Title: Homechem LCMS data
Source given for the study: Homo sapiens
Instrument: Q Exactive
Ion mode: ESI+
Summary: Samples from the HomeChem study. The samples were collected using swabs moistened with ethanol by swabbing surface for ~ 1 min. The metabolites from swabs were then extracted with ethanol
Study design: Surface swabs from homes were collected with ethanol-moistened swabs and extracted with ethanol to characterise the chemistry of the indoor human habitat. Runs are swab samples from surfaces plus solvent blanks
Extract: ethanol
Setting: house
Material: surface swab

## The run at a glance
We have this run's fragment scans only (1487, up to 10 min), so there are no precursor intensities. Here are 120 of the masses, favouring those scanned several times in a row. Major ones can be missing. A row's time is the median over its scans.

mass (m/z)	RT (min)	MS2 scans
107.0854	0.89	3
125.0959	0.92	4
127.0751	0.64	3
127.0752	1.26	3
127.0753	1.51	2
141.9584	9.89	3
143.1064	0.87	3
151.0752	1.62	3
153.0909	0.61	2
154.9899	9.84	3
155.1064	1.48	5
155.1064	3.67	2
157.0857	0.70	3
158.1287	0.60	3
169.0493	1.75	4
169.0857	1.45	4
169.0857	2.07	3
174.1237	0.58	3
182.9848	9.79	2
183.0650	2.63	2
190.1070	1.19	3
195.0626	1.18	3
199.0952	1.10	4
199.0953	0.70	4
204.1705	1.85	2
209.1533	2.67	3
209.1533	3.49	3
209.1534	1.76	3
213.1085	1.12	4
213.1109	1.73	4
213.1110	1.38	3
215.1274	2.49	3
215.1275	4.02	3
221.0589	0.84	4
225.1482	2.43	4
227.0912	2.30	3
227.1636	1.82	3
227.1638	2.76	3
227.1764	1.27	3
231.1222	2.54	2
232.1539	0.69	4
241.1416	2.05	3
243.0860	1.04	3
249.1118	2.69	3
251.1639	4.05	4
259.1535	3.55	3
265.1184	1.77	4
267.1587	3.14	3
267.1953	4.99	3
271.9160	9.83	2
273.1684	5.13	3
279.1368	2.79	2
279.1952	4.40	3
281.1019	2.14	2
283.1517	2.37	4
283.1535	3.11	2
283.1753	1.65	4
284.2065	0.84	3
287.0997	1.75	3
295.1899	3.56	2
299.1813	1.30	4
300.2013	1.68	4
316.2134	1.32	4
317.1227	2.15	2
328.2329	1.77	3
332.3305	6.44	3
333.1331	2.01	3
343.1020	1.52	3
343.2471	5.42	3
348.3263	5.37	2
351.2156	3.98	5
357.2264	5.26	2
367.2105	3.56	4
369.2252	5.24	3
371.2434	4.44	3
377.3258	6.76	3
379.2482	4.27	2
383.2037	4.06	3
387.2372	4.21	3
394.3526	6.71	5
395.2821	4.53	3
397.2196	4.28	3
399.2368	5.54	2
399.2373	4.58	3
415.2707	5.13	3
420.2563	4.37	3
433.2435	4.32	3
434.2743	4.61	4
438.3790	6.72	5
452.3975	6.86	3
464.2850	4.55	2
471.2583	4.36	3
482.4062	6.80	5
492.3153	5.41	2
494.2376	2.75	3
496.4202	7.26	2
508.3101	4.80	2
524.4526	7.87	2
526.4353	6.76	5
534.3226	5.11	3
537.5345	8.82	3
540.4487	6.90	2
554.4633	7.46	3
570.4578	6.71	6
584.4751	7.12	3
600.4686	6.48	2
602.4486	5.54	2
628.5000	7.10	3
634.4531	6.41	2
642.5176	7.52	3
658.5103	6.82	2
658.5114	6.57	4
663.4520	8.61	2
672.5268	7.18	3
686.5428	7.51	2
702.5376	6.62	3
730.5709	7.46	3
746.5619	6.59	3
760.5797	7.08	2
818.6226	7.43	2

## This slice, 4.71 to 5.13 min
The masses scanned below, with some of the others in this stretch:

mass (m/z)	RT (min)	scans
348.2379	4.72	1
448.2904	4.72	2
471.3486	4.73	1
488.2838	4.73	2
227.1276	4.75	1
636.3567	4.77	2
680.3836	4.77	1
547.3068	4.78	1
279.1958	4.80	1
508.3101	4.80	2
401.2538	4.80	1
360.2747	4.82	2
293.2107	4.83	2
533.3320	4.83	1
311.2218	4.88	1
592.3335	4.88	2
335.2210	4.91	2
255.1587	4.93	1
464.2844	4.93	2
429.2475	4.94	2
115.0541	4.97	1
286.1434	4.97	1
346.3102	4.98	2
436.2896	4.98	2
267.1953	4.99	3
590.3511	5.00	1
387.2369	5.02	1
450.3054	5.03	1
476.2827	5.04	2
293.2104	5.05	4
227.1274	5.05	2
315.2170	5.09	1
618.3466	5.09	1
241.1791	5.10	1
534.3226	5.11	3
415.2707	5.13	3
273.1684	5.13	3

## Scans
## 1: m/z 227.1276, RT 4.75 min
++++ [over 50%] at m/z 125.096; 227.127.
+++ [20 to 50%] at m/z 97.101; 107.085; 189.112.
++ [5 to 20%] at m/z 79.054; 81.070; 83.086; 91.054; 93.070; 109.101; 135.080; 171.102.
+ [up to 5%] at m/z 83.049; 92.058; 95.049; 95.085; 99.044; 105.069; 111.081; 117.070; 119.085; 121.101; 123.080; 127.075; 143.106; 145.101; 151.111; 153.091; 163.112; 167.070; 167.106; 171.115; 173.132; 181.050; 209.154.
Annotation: The ion is C12H19O4+.
Fragment ions:
79.054: C6H7+ (loss of C6H12O4)
81.070: C6H9+ (loss of C6H10O4)
83.049: C5H7O+ (loss of C7H12O3)
83.086: C6H11+ (loss of C6H8O4)
91.054: C7H7+ (loss of C5H12O4)
93.070: C7H9+ (loss of C5H10O4)
95.085: C7H11+ (loss of C5H8O4)
97.101: C7H13+ (loss of C5H6O4)
107.085: C8H11+ (loss of C4H8O4)
109.101: C8H13+ (loss of C4H6O4)
111.081: C7H11O+ (loss of C5H8O3)
117.070: C9H9+
121.101: C9H13+ (loss of C3H6O4)
123.080: C8H11O+ (loss of C4H8O3)
125.096: C8H13O+ (loss of C4H6O3)
135.080: C9H11O+ (loss of C3H8O3)
143.106: C8H15O2+ (loss of C4H4O2)
145.101: C11H13+
151.111: C10H15O+ (loss of C2H4O3)
153.091: C9H13O2+ (loss of C3H6O2)
163.112: C11H15O+ (loss of CH2O2 + H2O)
167.070: C9H11O3+ (loss of C3H8O)
171.102: C9H15O3+ (loss of C3H4O)
189.112: C9H17O4+ (loss of C3H2)
227.127: C12H19O4+ (precursor)

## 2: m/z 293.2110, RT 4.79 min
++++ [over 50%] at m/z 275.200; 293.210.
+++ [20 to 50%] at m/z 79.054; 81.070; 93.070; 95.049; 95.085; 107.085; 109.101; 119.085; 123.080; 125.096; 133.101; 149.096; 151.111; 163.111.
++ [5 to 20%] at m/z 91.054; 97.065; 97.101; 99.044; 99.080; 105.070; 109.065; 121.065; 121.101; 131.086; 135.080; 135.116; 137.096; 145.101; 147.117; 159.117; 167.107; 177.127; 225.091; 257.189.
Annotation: The ion is C18H29O3+.
Fragment ions:
79.054: C6H7+
81.070: C6H9+
91.054: C7H7+
93.070: C7H9+
95.049: C6H7O+ (loss of C12H22O2)
95.085: C7H11+ (loss of C11H18O3)
97.065: C6H9O+ (loss of C12H20O2)
97.101: C7H13+ (loss of C11H16O3)
99.044: C5H7O2+ (loss of C13H22O)
99.080: C6H11O+ (loss of C12H18O2)
105.070: C8H9+ (loss of C10H20O3)
107.085: C8H11+ (loss of C10H18O3)
109.065: C7H9O+ (loss of C11H20O2)
109.101: C8H13+ (loss of C10H16O3)
119.085: C9H11+ (loss of C9H18O3)
121.065: C8H9O+ (loss of C10H20O2)
121.101: C9H13+ (loss of C9H16O3)
123.080: C8H11O+ (loss of C10H18O2)
125.096: C8H13O+ (loss of C10H16O2)
131.086: C10H11+ (loss of C8H18O3)
133.101: C10H13+ (loss of C8H16O3)
135.080: C9H11O+ (loss of C9H18O2)
135.116: C10H15+ (loss of C8H14O3)
137.096: C9H13O+ (loss of C9H16O2)
145.101: C11H13+ (loss of C7H16O3)
147.117: C11H15+ (loss of C7H14O3)
149.096: C10H13O+ (loss of C8H16O2)
151.111: C10H15O+ (loss of C8H14O2)
159.117: C12H15+ (loss of C6H14O3)
163.111: C11H15O+ (loss of C7H14O2)
167.107: C10H15O2+ (loss of C8H14O)
177.127: C12H17O+ (loss of C6H12O2)
257.189: C18H25O+ (loss of 2 H2O)
275.200: C18H27O2+ (loss of H2O)
293.210: C18H29O3+ (precursor)

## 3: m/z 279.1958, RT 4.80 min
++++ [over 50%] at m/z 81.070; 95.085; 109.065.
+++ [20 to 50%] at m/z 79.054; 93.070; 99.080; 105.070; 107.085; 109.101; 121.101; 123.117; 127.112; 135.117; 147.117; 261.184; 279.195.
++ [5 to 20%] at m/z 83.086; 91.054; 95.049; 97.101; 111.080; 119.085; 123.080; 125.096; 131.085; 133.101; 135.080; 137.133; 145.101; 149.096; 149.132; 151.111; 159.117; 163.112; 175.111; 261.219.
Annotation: The ion is C17H27O3+.
Fragment ions:
79.054: C6H7+
81.070: C6H9+ (loss of C11H18O3)
83.086: C6H11+ (loss of C11H16O3)
91.054: C7H7+ (loss of C10H20O3)
93.070: C7H9+ (loss of C10H18O3)
95.049: C6H7O+ (loss of C11H20O2)
95.085: C7H11+ (loss of C10H16O3)
97.101: C7H13+ (loss of C10H14O3)
99.080: C6H11O+ (loss of C11H16O2)
105.070: C8H9+ (loss of C9H18O3)
107.085: C8H11+ (loss of C9H16O3)
109.065: C7H9O+ (loss of C10H18O2)
109.101: C8H13+ (loss of C9H14O3)
111.080: C7H11O+ (loss of C10H16O2)
119.085: C9H11+ (loss of C8H16O3)
121.101: C9H13+ (loss of C8H14O3)
123.080: C8H11O+ (loss of C9H16O2)
123.117: C9H15+ (loss of C8H12O3)
125.096: C8H13O+ (loss of C9H14O2)
127.112: C8H15O+ (loss of C9H12O2)
131.085: C10H11+ (loss of C7H16O3)
133.101: C10H13+ (loss of C7H14O3)
135.080: C9H11O+ (loss of C8H16O2)
135.117: C10H15+ (loss of C7H12O3)
137.133: C10H17+ (loss of C7H10O3)
145.101: C11H13+ (loss of C6H14O3)
147.117: C11H15+ (loss of C6H12O3)
149.096: C10H13O+ (loss of C7H14O2)
149.132: C11H17+ (loss of C6H10O3)
151.111: C10H15O+ (loss of C7H12O2)
159.117: C12H15+ (loss of C5H12O3)
163.112: C11H15O+ (loss of C6H12O2)
175.111: C12H15O+ (loss of C5H12O2)
261.184: C17H25O2+ (loss of H2O)
279.195: C17H27O3+ (precursor)

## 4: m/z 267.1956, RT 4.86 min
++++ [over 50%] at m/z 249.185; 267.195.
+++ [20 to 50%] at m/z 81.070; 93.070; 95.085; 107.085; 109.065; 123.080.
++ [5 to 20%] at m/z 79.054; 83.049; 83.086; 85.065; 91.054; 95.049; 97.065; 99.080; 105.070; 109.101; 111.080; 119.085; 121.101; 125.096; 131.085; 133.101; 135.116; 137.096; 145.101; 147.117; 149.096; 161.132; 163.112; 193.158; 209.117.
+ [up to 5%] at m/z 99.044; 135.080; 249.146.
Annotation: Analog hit: 8-[3-oxo-2-[(E)-pent-2-enyl]cyclopenten-1-yl]octanoic acid | CCC=CCC1=C(CCCCCCCC(=O)O)CCC1=O | [M+H]+ | delta -26.0157 | -C2H2. So [M+H]+ of C16H26O3. Suggests C2H2 fewer. The link is tentative.
Fragment ions:
79.054: C6H7+ (loss of C10H20O3)
81.070: C6H9+ (loss of C10H18O3)
83.049: C5H7O+ (loss of C11H20O2)
83.086: C6H11+ (loss of C10H16O3)
91.054: C7H7+ (loss of C9H20O3)
93.070: C7H9+ (loss of C9H18O3)
95.049: C6H7O+ (loss of C10H20O2)
95.085: C7H11+ (loss of C9H16O3)
97.065: C6H9O+ (loss of C10H18O2)
105.070: C8H9+ (loss of C8H18O3)
107.085: C8H11+ (loss of C8H16O3)
109.065: C7H9O+ (loss of C9H18O2)
109.101: C8H13+ (loss of C8H14O3)
119.085: C9H11+ (loss of C7H16O3)
121.101: C9H13+ (loss of C7H14O3)
123.080: C8H11O+ (loss of C8H16O2)
125.096: C8H13O+ (loss of C8H14O2)
131.085: C10H11+
133.101: C10H13+ (loss of C6H14O3)
135.080: C9H11O+ (loss of C7H16O2)
135.116: C10H15+ (loss of C6H12O3)
137.096: C9H13O+ (loss of C7H14O2)
145.101: C11H13+
147.117: C11H15+ (loss of C5H12O3)
149.096: C10H13O+ (loss of C6H14O2)
161.132: C12H17+ (loss of C4H10O3)
163.112: C11H15O+ (loss of C5H12O2)
249.185: C16H25O2+ (loss of H2O)
267.195: C16H27O3+ (precursor)

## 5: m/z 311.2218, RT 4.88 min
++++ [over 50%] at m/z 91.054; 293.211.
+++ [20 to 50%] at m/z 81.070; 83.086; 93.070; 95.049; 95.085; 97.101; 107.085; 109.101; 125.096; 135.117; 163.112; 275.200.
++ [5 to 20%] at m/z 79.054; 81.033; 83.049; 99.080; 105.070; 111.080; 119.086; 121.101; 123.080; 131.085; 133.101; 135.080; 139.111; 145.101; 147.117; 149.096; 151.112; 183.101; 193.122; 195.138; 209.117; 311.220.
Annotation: The ion is C18H31O4+.
Fragment ions:
79.054: C6H7+
81.033: C5H5O+
81.070: C6H9+
83.049: C5H7O+
83.086: C6H11+
91.054: C7H7+
93.070: C7H9+
95.049: C6H7O+
95.085: C7H11+
97.101: C7H13+
99.080: C6H11O+
105.070: C8H9+
107.085: C8H11+
109.101: C8H13+
111.080: C7H11O+
119.086: C9H11+ (loss of C9H20O4)
121.101: C9H13+ (loss of C9H18O4)
123.080: C8H11O+ (loss of C10H20O3)
125.096: C8H13O+ (loss of C10H18O3)
131.085: C10H11+
133.101: C10H13+ (loss of C8H18O4)
135.080: C9H11O+ (loss of C9H20O3)
135.117: C10H15+ (loss of C8H16O4)
139.111: C9H15O+ (loss of C9H16O3)
145.101: C11H13+
147.117: C11H15+ (loss of C7H16O4)
149.096: C10H13O+ (loss of C8H18O3)
151.112: C10H15O+ (loss of C8H16O3)
163.112: C11H15O+ (loss of C7H16O3)
183.101: C10H15O3+ (loss of C8H16O)
193.122: C12H17O2+ (loss of C6H14O2)
195.138: C12H19O2+ (loss of C6H12O2)
209.117: C12H17O3+ (loss of C6H14O)
275.200: C18H27O2+ (loss of 2 H2O)
293.211: C18H29O3+ (loss of H2O)
311.220: C18H31O4+ (precursor)

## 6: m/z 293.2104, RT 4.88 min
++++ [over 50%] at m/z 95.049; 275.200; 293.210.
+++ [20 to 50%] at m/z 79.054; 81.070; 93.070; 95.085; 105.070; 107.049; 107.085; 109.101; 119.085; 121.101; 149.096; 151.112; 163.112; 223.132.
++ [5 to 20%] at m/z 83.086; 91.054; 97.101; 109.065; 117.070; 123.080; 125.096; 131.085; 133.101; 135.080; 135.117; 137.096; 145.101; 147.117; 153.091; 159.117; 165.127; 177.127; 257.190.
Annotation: The ion is C18H29O3+.
Fragment ions:
79.054: C6H7+
81.070: C6H9+
83.086: C6H11+
91.054: C7H7+
93.070: C7H9+
95.049: C6H7O+ (loss of C12H22O2)
95.085: C7H11+ (loss of C11H18O3)
97.101: C7H13+ (loss of C11H16O3)
105.070: C8H9+ (loss of C10H20O3)
107.049: C7H7O+ (loss of C11H22O2)
107.085: C8H11+ (loss of C10H18O3)
109.065: C7H9O+ (loss of C11H20O2)
109.101: C8H13+ (loss of C10H16O3)
117.070: C9H9+ (loss of C9H20O3)
119.085: C9H11+ (loss of C9H18O3)
121.101: C9H13+ (loss of C9H16O3)
123.080: C8H11O+ (loss of C10H18O2)
125.096: C8H13O+ (loss of C10H16O2)
131.085: C10H11+ (loss of C8H18O3)
133.101: C10H13+ (loss of C8H16O3)
135.080: C9H11O+ (loss of C9H18O2)
135.117: C10H15+ (loss of C8H14O3)
137.096: C9H13O+ (loss of C9H16O2)
145.101: C11H13+ (loss of C7H16O3)
147.117: C11H15+ (loss of C7H14O3)
149.096: C10H13O+ (loss of C8H16O2)
151.112: C10H15O+ (loss of C8H14O2)
153.091: C9H13O2+ (loss of C9H16O)
159.117: C12H15+ (loss of C6H14O3)
163.112: C11H15O+ (loss of C7H14O2)
165.127: C11H17O+ (loss of C7H12O2)
177.127: C12H17O+ (loss of C6H12O2)
223.132: C13H19O3+ (loss of C5H10)
257.190: C18H25O+ (loss of 2 H2O)
275.200: C18H27O2+ (loss of H2O)
293.210: C18H29O3+ (precursor)

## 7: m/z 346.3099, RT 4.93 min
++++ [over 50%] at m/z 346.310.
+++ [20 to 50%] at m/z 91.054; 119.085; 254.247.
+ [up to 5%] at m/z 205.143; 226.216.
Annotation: Likely formula C23H40NO ([M]+, ion C23H40NO+). Likely class: Benzene and substituted derivatives.
Candidates for C23H40NO [M]+, with the chance of each:
CC(=O)CCCCCCCCCCCC[N+](C)(C)Cc1ccccc1 (0.06)
CCCCCCCCCCCC(=O)CC[N+](C)(C)Cc1ccccc1 (in silico) (0.04)
CCCCCCCCC(=O)CCCCC[N+](C)(C)Cc1ccccc1 (in silico) (0.03)
something else (0.87)
Fragment ions:
91.054: C7H7+
119.085: C9H11+
226.216: C14H28NO+ (loss of C9H12)
254.247: C16H32NO+ (loss of C7H8)
346.310: C23H40NO+ (precursor)

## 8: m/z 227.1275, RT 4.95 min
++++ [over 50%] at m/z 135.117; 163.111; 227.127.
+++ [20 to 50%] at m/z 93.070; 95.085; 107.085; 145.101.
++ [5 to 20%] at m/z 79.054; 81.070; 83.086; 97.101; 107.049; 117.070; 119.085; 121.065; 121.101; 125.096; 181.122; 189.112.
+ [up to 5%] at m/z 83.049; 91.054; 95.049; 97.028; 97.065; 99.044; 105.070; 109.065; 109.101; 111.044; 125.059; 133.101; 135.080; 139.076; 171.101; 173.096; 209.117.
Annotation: The ion is C12H19O4+.
Fragment ions:
79.054: C6H7+ (loss of C6H12O4)
81.070: C6H9+ (loss of C6H10O4)
83.086: C6H11+ (loss of C6H8O4)
93.070: C7H9+ (loss of C5H10O4)
95.049: C6H7O+ (loss of C6H12O3)
95.085: C7H11+ (loss of C5H8O4)
97.101: C7H13+ (loss of C5H6O4)
99.044: C5H7O2+ (loss of C7H12O2)
105.070: C8H9+ (loss of C4H10O4)
107.049: C7H7O+ (loss of C5H12O3)
107.085: C8H11+ (loss of C4H8O4)
109.101: C8H13+ (loss of C4H6O4)
117.070: C9H9+
119.085: C9H11+ (loss of C3H8O4)
121.065: C8H9O+ (loss of C4H10O3)
121.101: C9H13+ (loss of C3H6O4)
125.059: C7H9O2+ (loss of C5H10O2)
125.096: C8H13O+ (loss of C4H6O3)
135.080: C9H11O+ (loss of C3H8O3)
135.117: C10H15+ (loss of C2H4O4)
145.101: C11H13+
163.111: C11H15O+ (loss of CH2O2 + H2O)
181.122: C11H17O2+ (loss of CH2O2)
189.112: C9H17O4+ (loss of C3H2)
227.127: C12H19O4+ (precursor)

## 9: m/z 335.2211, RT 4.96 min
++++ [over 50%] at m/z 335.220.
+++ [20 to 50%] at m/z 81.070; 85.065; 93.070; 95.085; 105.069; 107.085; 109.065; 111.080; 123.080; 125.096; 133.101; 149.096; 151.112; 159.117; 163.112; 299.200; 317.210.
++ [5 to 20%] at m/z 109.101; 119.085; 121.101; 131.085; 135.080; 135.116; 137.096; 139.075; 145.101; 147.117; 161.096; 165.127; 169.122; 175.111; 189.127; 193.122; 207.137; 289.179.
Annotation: The ion is C20H31O4+.
Fragment ions:
81.070: C6H9+
85.065: C5H9O+
93.070: C7H9+
95.085: C7H11+
105.069: C8H9+
107.085: C8H11+
109.065: C7H9O+
109.101: C8H13+
111.080: C7H11O+
119.085: C9H11+
121.101: C9H13+
123.080: C8H11O+
125.096: C8H13O+
131.085: C10H11+
133.101: C10H13+
135.080: C9H11O+
135.116: C10H15+
137.096: C9H13O+ (loss of C11H18O3)
139.075: C8H11O2+ (loss of C12H20O2)
145.101: C11H13+ (loss of C9H18O4)
147.117: C11H15+ (loss of C9H16O4)
149.096: C10H13O+ (loss of C10H18O3)
151.112: C10H15O+ (loss of C10H16O3)
159.117: C12H15+ (loss of C8H16O4)
161.096: C11H13O+ (loss of C9H18O3)
163.112: C11H15O+ (loss of C9H16O3)
165.127: C11H17O+ (loss of C9H14O3)
169.122: C10H17O2+ (loss of C10H14O2)
175.111: C12H15O+ (loss of C8H16O3)
189.127: C13H17O+ (loss of C7H14O3)
193.122: C12H17O2+ (loss of C8H14O2)
207.137: C13H19O2+ (loss of C7H12O2)
289.179: C18H25O3+ (loss of C2H6O)
299.200: C20H27O2+ (loss of 2 H2O)
317.210: C20H29O3+ (loss of H2O)
335.220: C20H31O4+ (precursor)

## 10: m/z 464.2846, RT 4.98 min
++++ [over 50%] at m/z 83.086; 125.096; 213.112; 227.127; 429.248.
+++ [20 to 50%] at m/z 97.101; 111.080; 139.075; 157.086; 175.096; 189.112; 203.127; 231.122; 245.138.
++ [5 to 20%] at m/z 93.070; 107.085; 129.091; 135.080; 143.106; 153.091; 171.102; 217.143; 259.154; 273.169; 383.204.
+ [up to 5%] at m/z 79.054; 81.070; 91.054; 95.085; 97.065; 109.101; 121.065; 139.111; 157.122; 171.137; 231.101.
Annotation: Likely formula C22H38O9 ([M+NH4]+, ion C22H42NO9+).
Fragment ions:
79.054: C6H7+
83.086: C6H11+
93.070: C7H9+
95.085: C7H11+
97.101: C7H13+
107.085: C8H11+
111.080: C7H11O+
125.096: C8H13O+
129.091: C7H13O2+
135.080: C9H11O+
139.075: C8H11O2+
143.106: C8H15O2+
153.091: C9H13O2+
157.086: C8H13O3+
157.122: C9H17O2+
171.102: C9H15O3+
175.096: C8H15O4+
189.112: C9H17O4+
203.127: C10H19O4+
213.112: C11H17O4+
217.143: C11H21O4+
227.127: C12H19O4+
231.122: C11H19O5+
245.138: C12H21O5+
259.154: C13H23O5+
273.169: C14H25O5+ (loss of C8H17NO4)
383.204: C20H31O7+
429.248: C22H37O8+ (loss of H2O + NH3)

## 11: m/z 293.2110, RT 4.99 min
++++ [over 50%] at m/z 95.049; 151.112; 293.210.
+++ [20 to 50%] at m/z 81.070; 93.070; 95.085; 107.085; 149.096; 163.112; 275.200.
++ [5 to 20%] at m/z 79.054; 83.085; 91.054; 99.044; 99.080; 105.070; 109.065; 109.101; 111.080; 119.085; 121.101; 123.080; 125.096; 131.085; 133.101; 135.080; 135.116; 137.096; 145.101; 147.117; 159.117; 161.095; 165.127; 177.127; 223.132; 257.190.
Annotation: The ion is C18H29O3+.
Fragment ions:
79.054: C6H7+
81.070: C6H9+
83.085: C6H11+
91.054: C7H7+
93.070: C7H9+
95.049: C6H7O+ (loss of C12H22O2)
95.085: C7H11+ (loss of C11H18O3)
99.044: C5H7O2+ (loss of C13H22O)
99.080: C6H11O+ (loss of C12H18O2)
105.070: C8H9+ (loss of C10H20O3)
107.085: C8H11+ (loss of C10H18O3)
109.065: C7H9O+ (loss of C11H20O2)
109.101: C8H13+ (loss of C10H16O3)
111.080: C7H11O+ (loss of C11H18O2)
119.085: C9H11+ (loss of C9H18O3)
121.101: C9H13+ (loss of C9H16O3)
123.080: C8H11O+ (loss of C10H18O2)
125.096: C8H13O+ (loss of C10H16O2)
131.085: C10H11+ (loss of C8H18O3)
133.101: C10H13+ (loss of C8H16O3)
135.080: C9H11O+ (loss of C9H18O2)
135.116: C10H15+ (loss of C8H14O3)
137.096: C9H13O+ (loss of C9H16O2)
145.101: C11H13+ (loss of C7H16O3)
147.117: C11H15+ (loss of C7H14O3)
149.096: C10H13O+ (loss of C8H16O2)
151.112: C10H15O+ (loss of C8H14O2)
159.117: C12H15+ (loss of C6H14O3)
161.095: C11H13O+ (loss of C7H16O2)
163.112: C11H15O+ (loss of C7H14O2)
165.127: C11H17O+ (loss of C7H12O2)
177.127: C12H17O+ (loss of C6H12O2)
223.132: C13H19O3+ (loss of C5H10)
257.190: C18H25O+ (loss of 2 H2O)
275.200: C18H27O2+ (loss of H2O)
293.210: C18H29O3+ (precursor)

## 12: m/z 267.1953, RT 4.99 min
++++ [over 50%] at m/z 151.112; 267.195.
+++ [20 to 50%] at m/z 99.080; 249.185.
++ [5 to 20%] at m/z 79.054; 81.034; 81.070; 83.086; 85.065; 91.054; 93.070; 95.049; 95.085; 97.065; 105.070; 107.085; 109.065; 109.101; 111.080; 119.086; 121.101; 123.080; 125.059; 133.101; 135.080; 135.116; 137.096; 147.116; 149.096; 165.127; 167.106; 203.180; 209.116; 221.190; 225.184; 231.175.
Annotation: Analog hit: FA 18:3;O | [M+H]+ | delta -28.0313 | -C2H4. That gives C16H26O3 ([M+H]+). The link is tentative.
Fragment ions:
79.054: C6H7+ (loss of C10H20O3)
81.034: C5H5O+ (loss of C11H22O2)
81.070: C6H9+ (loss of C10H18O3)
83.086: C6H11+ (loss of C10H16O3)
91.054: C7H7+ (loss of C9H20O3)
93.070: C7H9+ (loss of C9H18O3)
95.049: C6H7O+ (loss of C10H20O2)
95.085: C7H11+ (loss of C9H16O3)
97.065: C6H9O+ (loss of C10H18O2)
99.080: C6H11O+ (loss of C10H16O2)
105.070: C8H9+ (loss of C8H18O3)
107.085: C8H11+ (loss of C8H16O3)
109.065: C7H9O+ (loss of C9H18O2)
109.101: C8H13+ (loss of C8H14O3)
111.080: C7H11O+ (loss of C9H16O2)
119.086: C9H11+ (loss of C7H16O3)
121.101: C9H13+ (loss of C7H14O3)
123.080: C8H11O+ (loss of C8H16O2)
133.101: C10H13+ (loss of C6H14O3)
135.080: C9H11O+ (loss of C7H16O2)
135.116: C10H15+ (loss of C6H12O3)
137.096: C9H13O+ (loss of C7H14O2)
147.116: C11H15+ (loss of C5H12O3)
151.112: C10H15O+ (loss of C6H12O2)
165.127: C11H17O+ (loss of C5H10O2)
221.190: C15H25O+ (loss of CH2O2)
231.175: C16H23O+ (loss of 2 H2O)
249.185: C16H25O2+ (loss of H2O)
267.195: C16H27O3+ (precursor)

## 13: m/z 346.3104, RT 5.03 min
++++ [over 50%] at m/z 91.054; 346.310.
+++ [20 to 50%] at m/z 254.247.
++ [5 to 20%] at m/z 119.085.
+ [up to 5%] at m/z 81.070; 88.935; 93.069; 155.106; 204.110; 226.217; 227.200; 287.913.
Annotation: Likely formula C23H40NO ([M]+, ion C23H40NO+). Likely class: Benzene and substituted derivatives.
Candidates for C23H40NO [M]+, with the chance of each:
CC(=O)CCCCCCCCCCCC[N+](C)(C)Cc1ccccc1 (0.06)
CCCCCCCCCCCC(=O)CC[N+](C)(C)Cc1ccccc1 (in silico) (0.04)
CCCCCCCCC(=O)CCCCC[N+](C)(C)Cc1ccccc1 (in silico) (0.03)
something else (0.87)
Fragment ions:
91.054: C7H7+
119.085: C9H11+
254.247: C16H32NO+ (loss of C7H8)
346.310: C23H40NO+ (precursor)

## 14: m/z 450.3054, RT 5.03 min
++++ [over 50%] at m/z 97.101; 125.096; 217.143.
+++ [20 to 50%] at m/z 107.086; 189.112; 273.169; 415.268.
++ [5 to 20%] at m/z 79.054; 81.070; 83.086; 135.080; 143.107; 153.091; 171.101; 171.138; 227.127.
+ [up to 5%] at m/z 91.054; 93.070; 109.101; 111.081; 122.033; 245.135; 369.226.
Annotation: The ion is C22H44NO8+.
Fragment ions:
79.054: C6H7+
81.070: C6H9+
83.086: C6H11+
93.070: C7H9+
97.101: C7H13+
107.086: C8H11+
125.096: C8H13O+
135.080: C9H11O+
143.107: C8H15O2+
153.091: C9H13O2+
171.101: C9H15O3+
171.138: C10H19O2+
189.112: C9H17O4+
217.143: C11H21O4+
227.127: C12H19O4+
273.169: C14H25O5+ (loss of C8H19NO3)
369.226: C20H33O6+
415.268: C22H39O7+ (loss of H2O + NH3)

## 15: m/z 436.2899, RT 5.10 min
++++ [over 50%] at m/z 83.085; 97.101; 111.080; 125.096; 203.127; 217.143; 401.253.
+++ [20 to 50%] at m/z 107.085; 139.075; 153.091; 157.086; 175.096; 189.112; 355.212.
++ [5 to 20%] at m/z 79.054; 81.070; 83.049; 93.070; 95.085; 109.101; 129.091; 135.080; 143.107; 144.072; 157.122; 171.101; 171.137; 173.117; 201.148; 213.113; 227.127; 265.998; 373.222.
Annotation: Best ion formula, uncertain: C21H42NO8+.
Fragment ions:
79.054: C6H7+
81.070: C6H9+
83.049: C5H7O+
83.085: C6H11+
93.070: C7H9+
95.085: C7H11+
97.101: C7H13+
107.085: C8H11+
109.101: C8H13+
111.080: C7H11O+
125.096: C8H13O+
129.091: C7H13O2+
135.080: C9H11O+
139.075: C8H11O2+
143.107: C8H15O2+
153.091: C9H13O2+
157.086: C8H13O3+
157.122: C9H17O2+
171.101: C9H15O3+
171.137: C10H19O2+
173.117: C9H17O3+
175.096: C8H15O4+
189.112: C9H17O4+
201.148: C11H21O3+
203.127: C10H19O4+
213.113: C11H17O4+
217.143: C11H21O4+
227.127: C12H19O4+
355.212: C19H31O6+
373.222: C19H33O7+
401.253: C21H37O7+ (loss of H2O + NH3)

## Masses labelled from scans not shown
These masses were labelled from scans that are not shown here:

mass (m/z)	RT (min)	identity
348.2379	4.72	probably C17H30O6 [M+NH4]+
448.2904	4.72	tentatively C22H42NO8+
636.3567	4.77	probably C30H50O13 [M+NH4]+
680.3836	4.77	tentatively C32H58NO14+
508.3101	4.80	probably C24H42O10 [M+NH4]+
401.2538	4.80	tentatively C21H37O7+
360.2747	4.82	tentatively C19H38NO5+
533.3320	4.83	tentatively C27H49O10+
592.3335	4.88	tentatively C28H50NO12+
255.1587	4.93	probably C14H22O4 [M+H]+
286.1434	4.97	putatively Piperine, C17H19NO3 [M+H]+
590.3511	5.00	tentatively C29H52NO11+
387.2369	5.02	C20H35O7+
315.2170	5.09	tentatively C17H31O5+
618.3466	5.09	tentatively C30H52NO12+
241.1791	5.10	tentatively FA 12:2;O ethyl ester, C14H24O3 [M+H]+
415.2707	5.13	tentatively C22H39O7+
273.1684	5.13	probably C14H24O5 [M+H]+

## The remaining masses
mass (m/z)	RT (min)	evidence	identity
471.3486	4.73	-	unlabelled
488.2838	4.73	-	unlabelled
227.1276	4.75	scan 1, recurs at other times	C12H19O4+ (perhaps background, or a peak's tail)
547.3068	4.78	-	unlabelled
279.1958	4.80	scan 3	C17H27O3+
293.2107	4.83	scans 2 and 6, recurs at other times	C18H29O3+ (perhaps background, or a peak's tail)
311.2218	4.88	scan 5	C18H31O4+
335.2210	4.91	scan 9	C20H31O4+
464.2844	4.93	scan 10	probably C22H38O9 [M+NH4]+
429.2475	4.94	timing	probably [M+H-H2O]+ of the molecule that gives 464.2844 (C22H38O9)
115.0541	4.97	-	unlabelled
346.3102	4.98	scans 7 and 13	probably C23H40NO [M]+
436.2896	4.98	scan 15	tentatively C21H42NO8+
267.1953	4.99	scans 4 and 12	probably C16H26O3 [M+H]+
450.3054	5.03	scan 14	C22H44NO8+
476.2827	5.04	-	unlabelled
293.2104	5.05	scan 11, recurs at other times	C18H29O3+ (perhaps background, or a peak's tail)
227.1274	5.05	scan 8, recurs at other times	C12H19O4+ (perhaps background, or a peak's tail)
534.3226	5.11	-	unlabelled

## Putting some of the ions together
- At 4.93 min, 2 masses probably come from one molecule, C22H38O9: 464.2844 [M+NH4]+ and 429.2475 [M+H-H2O]+.